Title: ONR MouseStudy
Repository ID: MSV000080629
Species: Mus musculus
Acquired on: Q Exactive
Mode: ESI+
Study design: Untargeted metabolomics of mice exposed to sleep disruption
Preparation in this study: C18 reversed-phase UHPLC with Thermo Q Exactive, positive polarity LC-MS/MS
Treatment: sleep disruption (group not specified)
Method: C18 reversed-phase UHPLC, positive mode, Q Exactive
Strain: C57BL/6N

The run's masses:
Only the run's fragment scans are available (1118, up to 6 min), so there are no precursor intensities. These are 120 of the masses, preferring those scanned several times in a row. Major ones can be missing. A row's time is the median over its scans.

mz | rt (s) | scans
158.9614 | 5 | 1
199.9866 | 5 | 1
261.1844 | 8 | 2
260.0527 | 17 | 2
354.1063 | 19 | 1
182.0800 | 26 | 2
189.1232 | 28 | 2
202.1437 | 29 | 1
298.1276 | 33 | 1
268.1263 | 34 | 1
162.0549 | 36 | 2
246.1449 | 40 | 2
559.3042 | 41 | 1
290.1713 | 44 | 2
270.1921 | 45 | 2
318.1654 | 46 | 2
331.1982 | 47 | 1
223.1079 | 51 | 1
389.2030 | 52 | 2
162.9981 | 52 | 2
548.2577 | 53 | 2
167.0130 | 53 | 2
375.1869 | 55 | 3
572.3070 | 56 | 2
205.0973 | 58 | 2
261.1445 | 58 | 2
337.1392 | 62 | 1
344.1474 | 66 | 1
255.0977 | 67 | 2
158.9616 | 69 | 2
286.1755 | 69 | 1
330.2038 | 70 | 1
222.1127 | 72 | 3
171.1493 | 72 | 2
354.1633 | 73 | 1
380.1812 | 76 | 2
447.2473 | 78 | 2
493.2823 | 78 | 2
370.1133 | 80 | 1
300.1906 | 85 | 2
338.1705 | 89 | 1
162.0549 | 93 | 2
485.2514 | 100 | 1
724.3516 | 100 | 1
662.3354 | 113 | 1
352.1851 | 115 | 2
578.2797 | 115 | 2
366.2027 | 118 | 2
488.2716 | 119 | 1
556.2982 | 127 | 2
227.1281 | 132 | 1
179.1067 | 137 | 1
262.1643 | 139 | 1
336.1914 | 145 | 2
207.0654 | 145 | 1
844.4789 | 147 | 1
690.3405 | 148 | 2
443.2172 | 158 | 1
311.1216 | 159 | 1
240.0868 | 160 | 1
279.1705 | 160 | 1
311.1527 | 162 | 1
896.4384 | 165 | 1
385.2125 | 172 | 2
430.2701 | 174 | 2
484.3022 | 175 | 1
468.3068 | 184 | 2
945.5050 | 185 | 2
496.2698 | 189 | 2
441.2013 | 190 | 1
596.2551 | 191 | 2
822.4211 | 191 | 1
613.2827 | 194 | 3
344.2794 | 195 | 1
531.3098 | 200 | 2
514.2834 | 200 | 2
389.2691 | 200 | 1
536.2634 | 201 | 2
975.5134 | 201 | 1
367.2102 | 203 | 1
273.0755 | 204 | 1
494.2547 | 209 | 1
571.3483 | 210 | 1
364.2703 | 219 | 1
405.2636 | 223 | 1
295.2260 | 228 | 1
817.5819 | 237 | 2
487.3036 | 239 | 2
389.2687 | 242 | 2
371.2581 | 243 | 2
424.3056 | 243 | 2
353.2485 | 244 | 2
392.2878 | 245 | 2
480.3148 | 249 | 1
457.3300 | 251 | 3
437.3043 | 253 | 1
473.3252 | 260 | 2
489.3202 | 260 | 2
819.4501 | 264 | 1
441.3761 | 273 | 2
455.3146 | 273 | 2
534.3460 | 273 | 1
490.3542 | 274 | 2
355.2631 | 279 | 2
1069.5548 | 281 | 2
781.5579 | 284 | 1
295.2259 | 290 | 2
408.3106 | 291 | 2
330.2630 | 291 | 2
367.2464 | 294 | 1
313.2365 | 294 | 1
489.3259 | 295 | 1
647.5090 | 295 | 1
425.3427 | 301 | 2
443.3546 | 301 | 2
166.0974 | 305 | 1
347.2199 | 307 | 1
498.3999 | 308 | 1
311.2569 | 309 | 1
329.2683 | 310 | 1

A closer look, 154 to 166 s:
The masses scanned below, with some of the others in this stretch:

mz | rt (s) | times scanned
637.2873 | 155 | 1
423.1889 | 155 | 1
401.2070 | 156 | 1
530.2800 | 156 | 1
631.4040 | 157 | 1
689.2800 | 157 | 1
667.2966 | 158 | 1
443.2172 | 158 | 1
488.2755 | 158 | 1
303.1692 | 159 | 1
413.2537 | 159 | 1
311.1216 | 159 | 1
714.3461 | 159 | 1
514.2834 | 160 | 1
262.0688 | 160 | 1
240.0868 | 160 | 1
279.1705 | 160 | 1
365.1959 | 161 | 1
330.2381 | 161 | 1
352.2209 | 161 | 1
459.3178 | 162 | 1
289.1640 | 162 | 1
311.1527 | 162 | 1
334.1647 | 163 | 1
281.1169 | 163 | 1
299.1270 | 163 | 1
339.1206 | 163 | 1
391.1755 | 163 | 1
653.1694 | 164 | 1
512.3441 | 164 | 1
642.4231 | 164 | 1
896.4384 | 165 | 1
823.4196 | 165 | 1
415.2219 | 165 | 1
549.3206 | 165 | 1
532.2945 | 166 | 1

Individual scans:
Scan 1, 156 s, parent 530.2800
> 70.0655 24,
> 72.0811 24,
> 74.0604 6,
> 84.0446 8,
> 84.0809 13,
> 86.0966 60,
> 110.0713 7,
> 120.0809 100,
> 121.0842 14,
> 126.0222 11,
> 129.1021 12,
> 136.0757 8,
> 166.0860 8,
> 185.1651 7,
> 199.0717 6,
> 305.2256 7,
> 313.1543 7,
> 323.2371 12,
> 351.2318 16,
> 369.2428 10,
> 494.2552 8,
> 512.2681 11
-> Neutral losses: H2O to 512.2681. Small ions: 120.0809 C8H10N+, 86.0966 C5H12N+, 84.0809 C5H10N+, 72.0811 C4H10N+, 70.0655 C4H8N+. Often a marker: 120.0809 (phenylalanine immonium), 86.0966 (leucine or isoleucine immonium), 70.0655 (proline immonium); isomers are possible. Ranked ion formulas (unconfirmed): C27H40N5O4S+ 0.11.

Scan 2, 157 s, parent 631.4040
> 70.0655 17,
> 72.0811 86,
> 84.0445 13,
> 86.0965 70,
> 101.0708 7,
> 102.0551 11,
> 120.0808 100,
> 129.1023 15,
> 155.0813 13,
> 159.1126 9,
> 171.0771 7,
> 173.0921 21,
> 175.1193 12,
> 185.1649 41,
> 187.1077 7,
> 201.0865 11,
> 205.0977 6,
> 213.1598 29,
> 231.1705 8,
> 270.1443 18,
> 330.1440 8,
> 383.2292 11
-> [M+H]+ of C29H54N6O9; a weak lead is CC(C)CC(N)C(=O)NC(C(=O)NC(C(=O)NC(C(=O)NC(CO)C(=O)NC(CC(C)C)C(=O)O)C(C)C)C(C)O)C(C)C or something close to it. (p = 0.50)

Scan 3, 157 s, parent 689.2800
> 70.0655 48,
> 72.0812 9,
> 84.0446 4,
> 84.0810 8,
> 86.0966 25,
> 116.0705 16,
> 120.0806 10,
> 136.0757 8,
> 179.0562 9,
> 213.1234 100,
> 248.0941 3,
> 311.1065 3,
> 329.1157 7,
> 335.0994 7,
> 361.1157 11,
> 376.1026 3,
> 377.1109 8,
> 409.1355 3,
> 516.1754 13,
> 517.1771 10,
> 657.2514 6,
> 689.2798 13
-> Small ions: 120.0806 C8H10N+, 116.0705 C5H10NO2+, 86.0966 C5H12N+, 72.0812 C4H10N+, 70.0655 C4H8N+. Often a marker: 86.0966 (leucine or isoleucine immonium), 70.0655 (proline immonium); isomers are possible.

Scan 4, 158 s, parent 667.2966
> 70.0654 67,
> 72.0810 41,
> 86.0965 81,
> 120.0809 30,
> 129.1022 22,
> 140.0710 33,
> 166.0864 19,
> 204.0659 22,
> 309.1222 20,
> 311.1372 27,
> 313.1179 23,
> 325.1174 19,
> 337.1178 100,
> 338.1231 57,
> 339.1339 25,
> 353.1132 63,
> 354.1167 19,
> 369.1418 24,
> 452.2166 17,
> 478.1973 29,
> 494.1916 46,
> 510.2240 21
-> Ion formula probably C34H43N4O10+. A better scan would help confirm this. (p = 0.70).
Structure candidates for C34H42N4O10 [M+H]+, most likely first:
Cc1c(C=O)[nH]c(Cc2[nH]c3c(c2C)C(=O)C(C(=O)O)C3c2[nH]c(CC3NC(=O)C(C(O)CO)C3C)c(C)c2CCC(=O)O)c1CCO (in silico), p=0.07
COC(=O)C1C(=O)C2=C(C)C(CC3NC(=O)C(C)=C3CCO)=NC2C1c1[nH]c(CC2NC(=O)C(C(O)CO)=C2C)c(C)c1CCC(=O)O, p=0.03
something else, p=0.90

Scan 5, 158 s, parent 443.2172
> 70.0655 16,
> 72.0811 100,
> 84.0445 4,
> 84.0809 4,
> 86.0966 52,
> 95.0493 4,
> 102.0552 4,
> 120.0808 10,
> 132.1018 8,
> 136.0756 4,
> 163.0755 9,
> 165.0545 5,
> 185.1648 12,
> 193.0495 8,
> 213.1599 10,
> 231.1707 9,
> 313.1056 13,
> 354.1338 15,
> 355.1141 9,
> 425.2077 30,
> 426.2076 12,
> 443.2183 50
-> Neutral losses: H2O to 425.2077. Ion formula probably C24H31N2O6+. (p = 0.66)

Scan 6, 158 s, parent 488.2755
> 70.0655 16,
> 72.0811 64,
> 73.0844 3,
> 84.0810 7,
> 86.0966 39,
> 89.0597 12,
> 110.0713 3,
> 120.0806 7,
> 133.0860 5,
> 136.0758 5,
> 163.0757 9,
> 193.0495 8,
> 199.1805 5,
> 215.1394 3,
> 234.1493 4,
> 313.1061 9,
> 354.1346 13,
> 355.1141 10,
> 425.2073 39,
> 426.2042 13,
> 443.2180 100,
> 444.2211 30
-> Neutral losses: C2H7N to 443.2180. Small ions: 89.0597 C4H9O2+, 86.0966 C5H12N+, 84.0810 C5H10N+, 72.0811 C4H10N+, 70.0655 C4H8N+. Often a marker: 86.0966 (leucine or isoleucine immonium), 70.0655 (proline immonium); isomers are possible. Ranked ion formulas (unconfirmed): C26H38N3O6+ 0.14.

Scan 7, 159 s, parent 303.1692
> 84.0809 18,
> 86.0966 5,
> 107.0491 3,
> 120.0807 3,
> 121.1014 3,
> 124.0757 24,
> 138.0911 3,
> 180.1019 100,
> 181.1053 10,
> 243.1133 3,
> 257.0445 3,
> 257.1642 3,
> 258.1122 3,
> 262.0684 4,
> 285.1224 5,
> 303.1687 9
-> Assigned product ions: 180.1019 C10H14NO2+, 124.0757 C7H10NO+, 84.0809 C5H10N+. Ion formula probably C17H23N2O3+. (p = 0.53)

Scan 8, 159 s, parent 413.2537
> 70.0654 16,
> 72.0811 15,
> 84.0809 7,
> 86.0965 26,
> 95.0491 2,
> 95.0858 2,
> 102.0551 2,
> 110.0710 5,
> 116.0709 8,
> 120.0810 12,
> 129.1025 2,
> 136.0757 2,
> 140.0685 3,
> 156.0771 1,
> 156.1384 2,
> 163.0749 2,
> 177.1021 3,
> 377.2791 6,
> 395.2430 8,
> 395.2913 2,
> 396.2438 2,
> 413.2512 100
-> Neutral losses: H2O to 395.2430. Ranked ion formulas (unconfirmed): C23H33N4O3+ 0.60. The first would be C23H32N4O3 as [M+H]+. Under C23H33N4O3+: assigned ions: 86.0965 C5H12N+, 72.0811 C4H10N+, 70.0654 C4H8N+.

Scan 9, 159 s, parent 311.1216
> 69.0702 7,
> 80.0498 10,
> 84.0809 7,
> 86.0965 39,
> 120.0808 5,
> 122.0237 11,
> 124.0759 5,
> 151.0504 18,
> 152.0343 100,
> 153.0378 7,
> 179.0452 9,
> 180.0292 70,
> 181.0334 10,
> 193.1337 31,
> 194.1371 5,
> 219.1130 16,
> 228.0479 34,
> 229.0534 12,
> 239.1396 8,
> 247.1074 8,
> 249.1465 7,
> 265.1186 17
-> Ion C14H19N2O6+, likely [M+H]+ of C14H18N2O6; structure open. (p = 0.91) Class: Carboxylic acids and derivatives.

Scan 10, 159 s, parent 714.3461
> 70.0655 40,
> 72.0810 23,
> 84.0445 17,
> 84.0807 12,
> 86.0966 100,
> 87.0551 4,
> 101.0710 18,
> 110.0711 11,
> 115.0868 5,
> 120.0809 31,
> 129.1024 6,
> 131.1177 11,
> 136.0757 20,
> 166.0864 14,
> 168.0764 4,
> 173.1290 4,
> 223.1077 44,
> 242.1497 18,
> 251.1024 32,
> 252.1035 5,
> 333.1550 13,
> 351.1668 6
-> Small ions: 136.0757 C8H10NO+, 120.0809 C8H10N+, 86.0966 C5H12N+, 72.0810 C4H10N+, 70.0655 C4H8N+. Often a marker: 136.0757 (tyrosine immonium), 120.0809 (phenylalanine immonium), 86.0966 (leucine or isoleucine immonium); isomers are possible.

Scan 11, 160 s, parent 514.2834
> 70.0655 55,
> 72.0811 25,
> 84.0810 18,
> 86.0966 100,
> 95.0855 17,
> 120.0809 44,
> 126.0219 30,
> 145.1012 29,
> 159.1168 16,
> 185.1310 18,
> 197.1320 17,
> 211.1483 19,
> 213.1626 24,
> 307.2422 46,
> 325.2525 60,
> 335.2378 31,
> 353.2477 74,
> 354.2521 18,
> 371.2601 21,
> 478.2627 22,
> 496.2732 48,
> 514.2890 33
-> Neutral losses: H2O to 496.2732, 2 H2O to 478.2627. Assigned ions: 353.2477 C24H33O2+, 325.2525 C23H33O+, 86.0966 C5H12N+. [M+H]+ of C26H43NO7S; a weak lead is CC(CCC(=O)NCCS(=O)(=O)O)C1CCC2C3C(O)CC4CC(O)CCC4(C)C3CC(=O)C12C or something close to it. (p = 0.69). Class: Steroids and steroid derivatives.
Structure candidates for C26H43NO7S [M+H]+, most likely first:
CC(CCC(=O)NCCS(=O)(=O)O)C1CCC2C3C(O)CC4CC(O)CCC4(C)C3CC(=O)C12C, p=0.23
CC(C=CC(=O)NCCS(=O)(=O)O)C1CCC2C3C(O)C(O)C4CC(O)CCC4(C)C3CCC12C, p=0.04
something else, p=0.73

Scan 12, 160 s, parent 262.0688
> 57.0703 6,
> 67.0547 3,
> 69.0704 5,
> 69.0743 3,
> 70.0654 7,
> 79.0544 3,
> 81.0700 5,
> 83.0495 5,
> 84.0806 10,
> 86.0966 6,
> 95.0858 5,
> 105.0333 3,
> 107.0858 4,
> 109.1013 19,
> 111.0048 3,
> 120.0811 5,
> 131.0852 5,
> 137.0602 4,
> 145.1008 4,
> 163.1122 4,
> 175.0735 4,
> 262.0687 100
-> Ion C11H13NNaO5+, likely [M+Na]+ of C11H13NO5; structure open. A better scan would help confirm this. (p = 0.81)

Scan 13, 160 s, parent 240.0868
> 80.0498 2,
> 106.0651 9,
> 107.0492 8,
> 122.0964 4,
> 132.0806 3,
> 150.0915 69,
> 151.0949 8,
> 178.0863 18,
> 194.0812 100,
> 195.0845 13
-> Elutes with scan 12, and together they fit one molecule, C11H13NO5, as [M+Na]+ there and [M+H]+ here. The ion is then C11H14NO5+.

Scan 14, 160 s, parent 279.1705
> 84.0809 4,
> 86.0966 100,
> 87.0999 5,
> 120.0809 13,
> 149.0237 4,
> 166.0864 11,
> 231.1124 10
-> [M+H]+ of C15H22N2O3; a weak lead is H-Leu-Phe-OH, CC(C)CC(N)C(=O)NC(Cc1ccccc1)C(=O)O or something close to it. (p = 0.51) Class: Carboxylic acids and derivatives.

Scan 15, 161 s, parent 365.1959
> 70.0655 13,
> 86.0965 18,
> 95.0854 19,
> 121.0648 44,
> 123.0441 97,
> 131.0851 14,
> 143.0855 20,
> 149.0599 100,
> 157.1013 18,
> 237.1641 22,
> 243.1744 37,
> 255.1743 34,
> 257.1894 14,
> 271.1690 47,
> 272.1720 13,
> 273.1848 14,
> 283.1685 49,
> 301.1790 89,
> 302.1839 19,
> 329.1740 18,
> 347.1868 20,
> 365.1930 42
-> Level 4: C20H28O6 | [M+H]+.

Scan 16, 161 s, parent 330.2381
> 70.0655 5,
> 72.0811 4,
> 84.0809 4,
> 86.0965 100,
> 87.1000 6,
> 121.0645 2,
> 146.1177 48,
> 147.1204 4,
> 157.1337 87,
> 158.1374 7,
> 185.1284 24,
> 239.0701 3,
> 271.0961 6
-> Ion C16H32N3O4+, likely [M+H]+ of C16H31N3O4; structure open. (p = 0.97) Class: Polypeptides.

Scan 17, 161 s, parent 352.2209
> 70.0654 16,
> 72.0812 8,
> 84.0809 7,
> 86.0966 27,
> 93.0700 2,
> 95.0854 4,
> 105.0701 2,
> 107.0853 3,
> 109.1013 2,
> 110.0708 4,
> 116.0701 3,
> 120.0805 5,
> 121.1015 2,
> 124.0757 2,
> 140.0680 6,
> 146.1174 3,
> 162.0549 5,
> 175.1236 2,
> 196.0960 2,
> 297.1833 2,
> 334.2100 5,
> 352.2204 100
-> Comes out with scan 16, and together they fit one molecule, C16H31N3O4, as [M+H]+ there and [M+Na]+ here. So this ion is probably C16H31N3NaO4+.

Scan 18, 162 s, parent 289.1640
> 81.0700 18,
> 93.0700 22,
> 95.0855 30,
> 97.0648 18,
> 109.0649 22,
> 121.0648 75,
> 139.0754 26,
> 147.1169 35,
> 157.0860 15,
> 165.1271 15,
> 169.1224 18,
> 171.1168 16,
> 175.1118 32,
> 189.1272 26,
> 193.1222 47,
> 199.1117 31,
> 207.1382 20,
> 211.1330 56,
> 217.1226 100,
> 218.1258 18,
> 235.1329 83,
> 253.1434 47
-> Ion C14H25O6+, likely [M+H]+ of C14H24O6; structure open. (p = 0.99).
Structure candidates for C14H24O6 [M+H]+, most likely first:
3,10-dihydroxy-4,9-dimethyldodec-6-enedioic acid, CC(CC=CCC(C)C(O)CC(=O)O)C(O)CC(=O)O, p=0.30
something else, p=0.70

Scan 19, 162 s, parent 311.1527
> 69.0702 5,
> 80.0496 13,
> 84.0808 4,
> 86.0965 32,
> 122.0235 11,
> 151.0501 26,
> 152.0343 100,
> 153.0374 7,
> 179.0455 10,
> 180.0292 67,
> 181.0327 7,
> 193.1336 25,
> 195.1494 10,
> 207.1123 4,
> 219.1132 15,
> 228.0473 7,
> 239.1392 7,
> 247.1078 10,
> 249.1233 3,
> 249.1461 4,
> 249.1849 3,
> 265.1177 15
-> Small ions: 86.0965 C5H12N+, 80.0496 C5H6N+, 69.0702 C5H9+. Often a marker: 86.0965 (leucine or isoleucine immonium); isomers are possible.

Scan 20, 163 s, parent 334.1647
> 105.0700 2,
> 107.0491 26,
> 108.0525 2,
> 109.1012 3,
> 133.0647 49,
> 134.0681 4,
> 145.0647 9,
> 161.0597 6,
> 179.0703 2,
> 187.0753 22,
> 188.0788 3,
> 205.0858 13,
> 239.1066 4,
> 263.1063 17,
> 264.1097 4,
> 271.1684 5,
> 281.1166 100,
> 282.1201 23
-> Assigned ions: 281.1166 C18H17O3+, 187.0753 C12H11O2+, 133.0647 C9H9O+, 107.0491 C7H7O+. Ion C18H24NO5+, likely [M+NH4]+ of C18H20O5; structure open. (p = 0.97)

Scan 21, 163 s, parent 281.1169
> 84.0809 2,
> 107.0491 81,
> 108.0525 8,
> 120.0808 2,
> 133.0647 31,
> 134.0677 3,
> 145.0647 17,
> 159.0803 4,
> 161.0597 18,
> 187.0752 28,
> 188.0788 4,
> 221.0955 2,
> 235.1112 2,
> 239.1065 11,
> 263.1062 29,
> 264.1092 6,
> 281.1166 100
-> Comes out with scan 20, and together they fit one molecule, C18H20O5, as [M+NH4]+ there and [M+H-2H2O]+ here. The ion is then C18H17O3+.

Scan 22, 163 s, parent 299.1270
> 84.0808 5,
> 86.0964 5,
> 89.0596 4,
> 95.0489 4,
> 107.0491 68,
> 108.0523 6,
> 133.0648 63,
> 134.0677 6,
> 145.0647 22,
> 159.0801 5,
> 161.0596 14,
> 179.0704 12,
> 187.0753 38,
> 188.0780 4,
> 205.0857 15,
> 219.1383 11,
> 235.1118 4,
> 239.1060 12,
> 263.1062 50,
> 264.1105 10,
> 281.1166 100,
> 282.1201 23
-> Elutes with scan 20, and the two masses fit one molecule, C18H20O5, as [M+NH4]+ there and [M+H-H2O]+ here. From this scan alone: The precursor loses H2O (water) to 281.1166. Formula C18H18O4, ion [M+H]+. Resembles Enterolactone (O=C1OCC(Cc2cccc(O)c2)C1Cc1cccc(O)c1) but not peak for peak; possibly an isomer. (Furanoid lignans)

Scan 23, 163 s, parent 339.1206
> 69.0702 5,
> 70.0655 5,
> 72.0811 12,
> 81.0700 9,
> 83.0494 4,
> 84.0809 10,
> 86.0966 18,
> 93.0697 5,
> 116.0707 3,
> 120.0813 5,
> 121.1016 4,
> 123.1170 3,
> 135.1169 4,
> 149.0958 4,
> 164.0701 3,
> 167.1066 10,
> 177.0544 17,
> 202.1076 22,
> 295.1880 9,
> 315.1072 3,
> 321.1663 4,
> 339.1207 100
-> Appears at about the same time as scan 20, and the two masses fit one molecule, C18H20O5, as [M+NH4]+ there and [M+Na]+ here. From this scan alone: Small ions: 86.0966 C5H12N+, 84.0809 C5H10N+, 81.0700 C6H9+, 72.0811 C4H10N+, 69.0702 C5H9+. Often a marker: 86.0966 (leucine or isoleucine immonium), 84.0809 (lysine or pipecolate immonium); isomers are possible.

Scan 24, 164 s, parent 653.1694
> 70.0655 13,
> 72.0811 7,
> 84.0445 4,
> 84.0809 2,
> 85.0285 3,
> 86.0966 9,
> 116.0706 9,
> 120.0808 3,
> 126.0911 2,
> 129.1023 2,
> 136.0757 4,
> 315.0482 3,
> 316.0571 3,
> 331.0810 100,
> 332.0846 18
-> Small ions: 116.0706 C5H10NO2+, 86.0966 C5H12N+, 72.0811 C4H10N+, 70.0655 C4H8N+. Ranked ion formulas (unconfirmed): C23H34N4O16P+ 0.14.

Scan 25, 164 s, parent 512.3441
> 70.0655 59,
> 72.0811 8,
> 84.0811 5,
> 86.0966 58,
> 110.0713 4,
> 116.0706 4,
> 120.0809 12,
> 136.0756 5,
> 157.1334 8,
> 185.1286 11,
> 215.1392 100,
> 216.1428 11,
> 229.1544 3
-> Ion formula probably C25H46N5O6+. (p = 0.59)

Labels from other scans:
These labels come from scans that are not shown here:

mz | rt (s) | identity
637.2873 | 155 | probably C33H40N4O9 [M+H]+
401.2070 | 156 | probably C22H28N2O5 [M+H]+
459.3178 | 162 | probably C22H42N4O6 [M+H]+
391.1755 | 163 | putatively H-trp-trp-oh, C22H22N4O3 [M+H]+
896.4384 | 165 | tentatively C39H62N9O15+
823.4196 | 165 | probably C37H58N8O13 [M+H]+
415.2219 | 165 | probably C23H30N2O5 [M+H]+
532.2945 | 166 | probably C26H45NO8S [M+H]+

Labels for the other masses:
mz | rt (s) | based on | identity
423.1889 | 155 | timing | probably [M+Na]+ of the molecule that gives 401.2070 (C22H28N2O5)
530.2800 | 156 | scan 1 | not assigned
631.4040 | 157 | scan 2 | tentatively CC(C)CC(N)C(=O)NC(C(=O)NC(C(=O)NC(C(=O)NC(CO)C(=O)NC(CC(C)C)C(=O)O)C(C)C)C(C)O)C(C)C or an isomer, C29H54N6O9 [M+H]+
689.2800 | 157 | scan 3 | not assigned
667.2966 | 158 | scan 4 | tentatively C34H43N4O10+
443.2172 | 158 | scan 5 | tentatively C24H31N2O6+
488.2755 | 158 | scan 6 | not assigned
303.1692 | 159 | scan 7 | tentatively C17H23N2O3+
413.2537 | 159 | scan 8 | not assigned
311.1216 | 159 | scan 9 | probably C14H18N2O6 [M+H]+
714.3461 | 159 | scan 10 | not assigned
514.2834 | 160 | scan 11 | tentatively CC(CCC(=O)NCCS(=O)(=O)O)C1CCC2C3C(O)CC4CC(O)CCC4(C)C3CC(=O)C12C or an isomer, C26H43NO7S [M+H]+
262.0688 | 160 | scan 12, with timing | probably [M+Na]+ of the molecule that gives 240.0868 (C11H13NO5)
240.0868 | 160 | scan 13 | probably C11H13NO5 [M+H]+
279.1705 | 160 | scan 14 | tentatively H-Leu-Phe-OH or an isomer, C15H22N2O3 [M+H]+
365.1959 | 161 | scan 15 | probably C20H28O6 [M+H]+
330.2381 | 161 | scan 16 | probably C16H31N3O4 [M+H]+
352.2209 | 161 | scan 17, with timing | probably [M+Na]+ of the molecule that gives 330.2381 (C16H31N3O4)
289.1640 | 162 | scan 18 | probably C14H24O6 [M+H]+
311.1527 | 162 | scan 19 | not assigned
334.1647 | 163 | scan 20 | probably C18H20O5 [M+NH4]+
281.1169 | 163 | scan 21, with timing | probably [M+H-H2O]+ of the molecule that gives 299.1270 (tentatively Enterolactone or an isomer)
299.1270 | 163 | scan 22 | tentatively Enterolactone or an isomer, C18H18O4 [M+H]+
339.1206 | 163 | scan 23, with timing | probably [M+Na]+ of the molecule that gives 334.1647 (C18H20O5)
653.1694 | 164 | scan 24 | not assigned
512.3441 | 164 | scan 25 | tentatively C25H46N5O6+
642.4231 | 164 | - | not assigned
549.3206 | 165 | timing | probably [M+NH4]+ of the molecule that gives 532.2945 (C26H45NO8S)

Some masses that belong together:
- At 156 s, 2 masses probably come from one molecule, C22H28N2O5: 401.2070 [M+H]+ and 423.1889 [M+Na]+.
- At 160 s, 2 masses probably come from one molecule, C11H13NO5: 240.0868 [M+H]+ and 262.0688 [M+Na]+.
- At 161 s, 2 masses probably come from one molecule, C16H31N3O4: 330.2381 [M+H]+ and 352.2209 [M+Na]+.
- At 163 s, 2 masses probably come from one molecule, C18H20O5: 334.1647 [M+NH4]+ and 339.1206 [M+Na]+.
- At 163 s, 2 masses probably come from one molecule, tentatively Enterolactone or an isomer (C18H18O4): 299.1270 [M+H]+ and 281.1169 [M+H-H2O]+.
- At 166 s, 2 masses probably come from one molecule, C26H45NO8S: 532.2945 [M+H]+ and 549.3206 [M+NH4]+.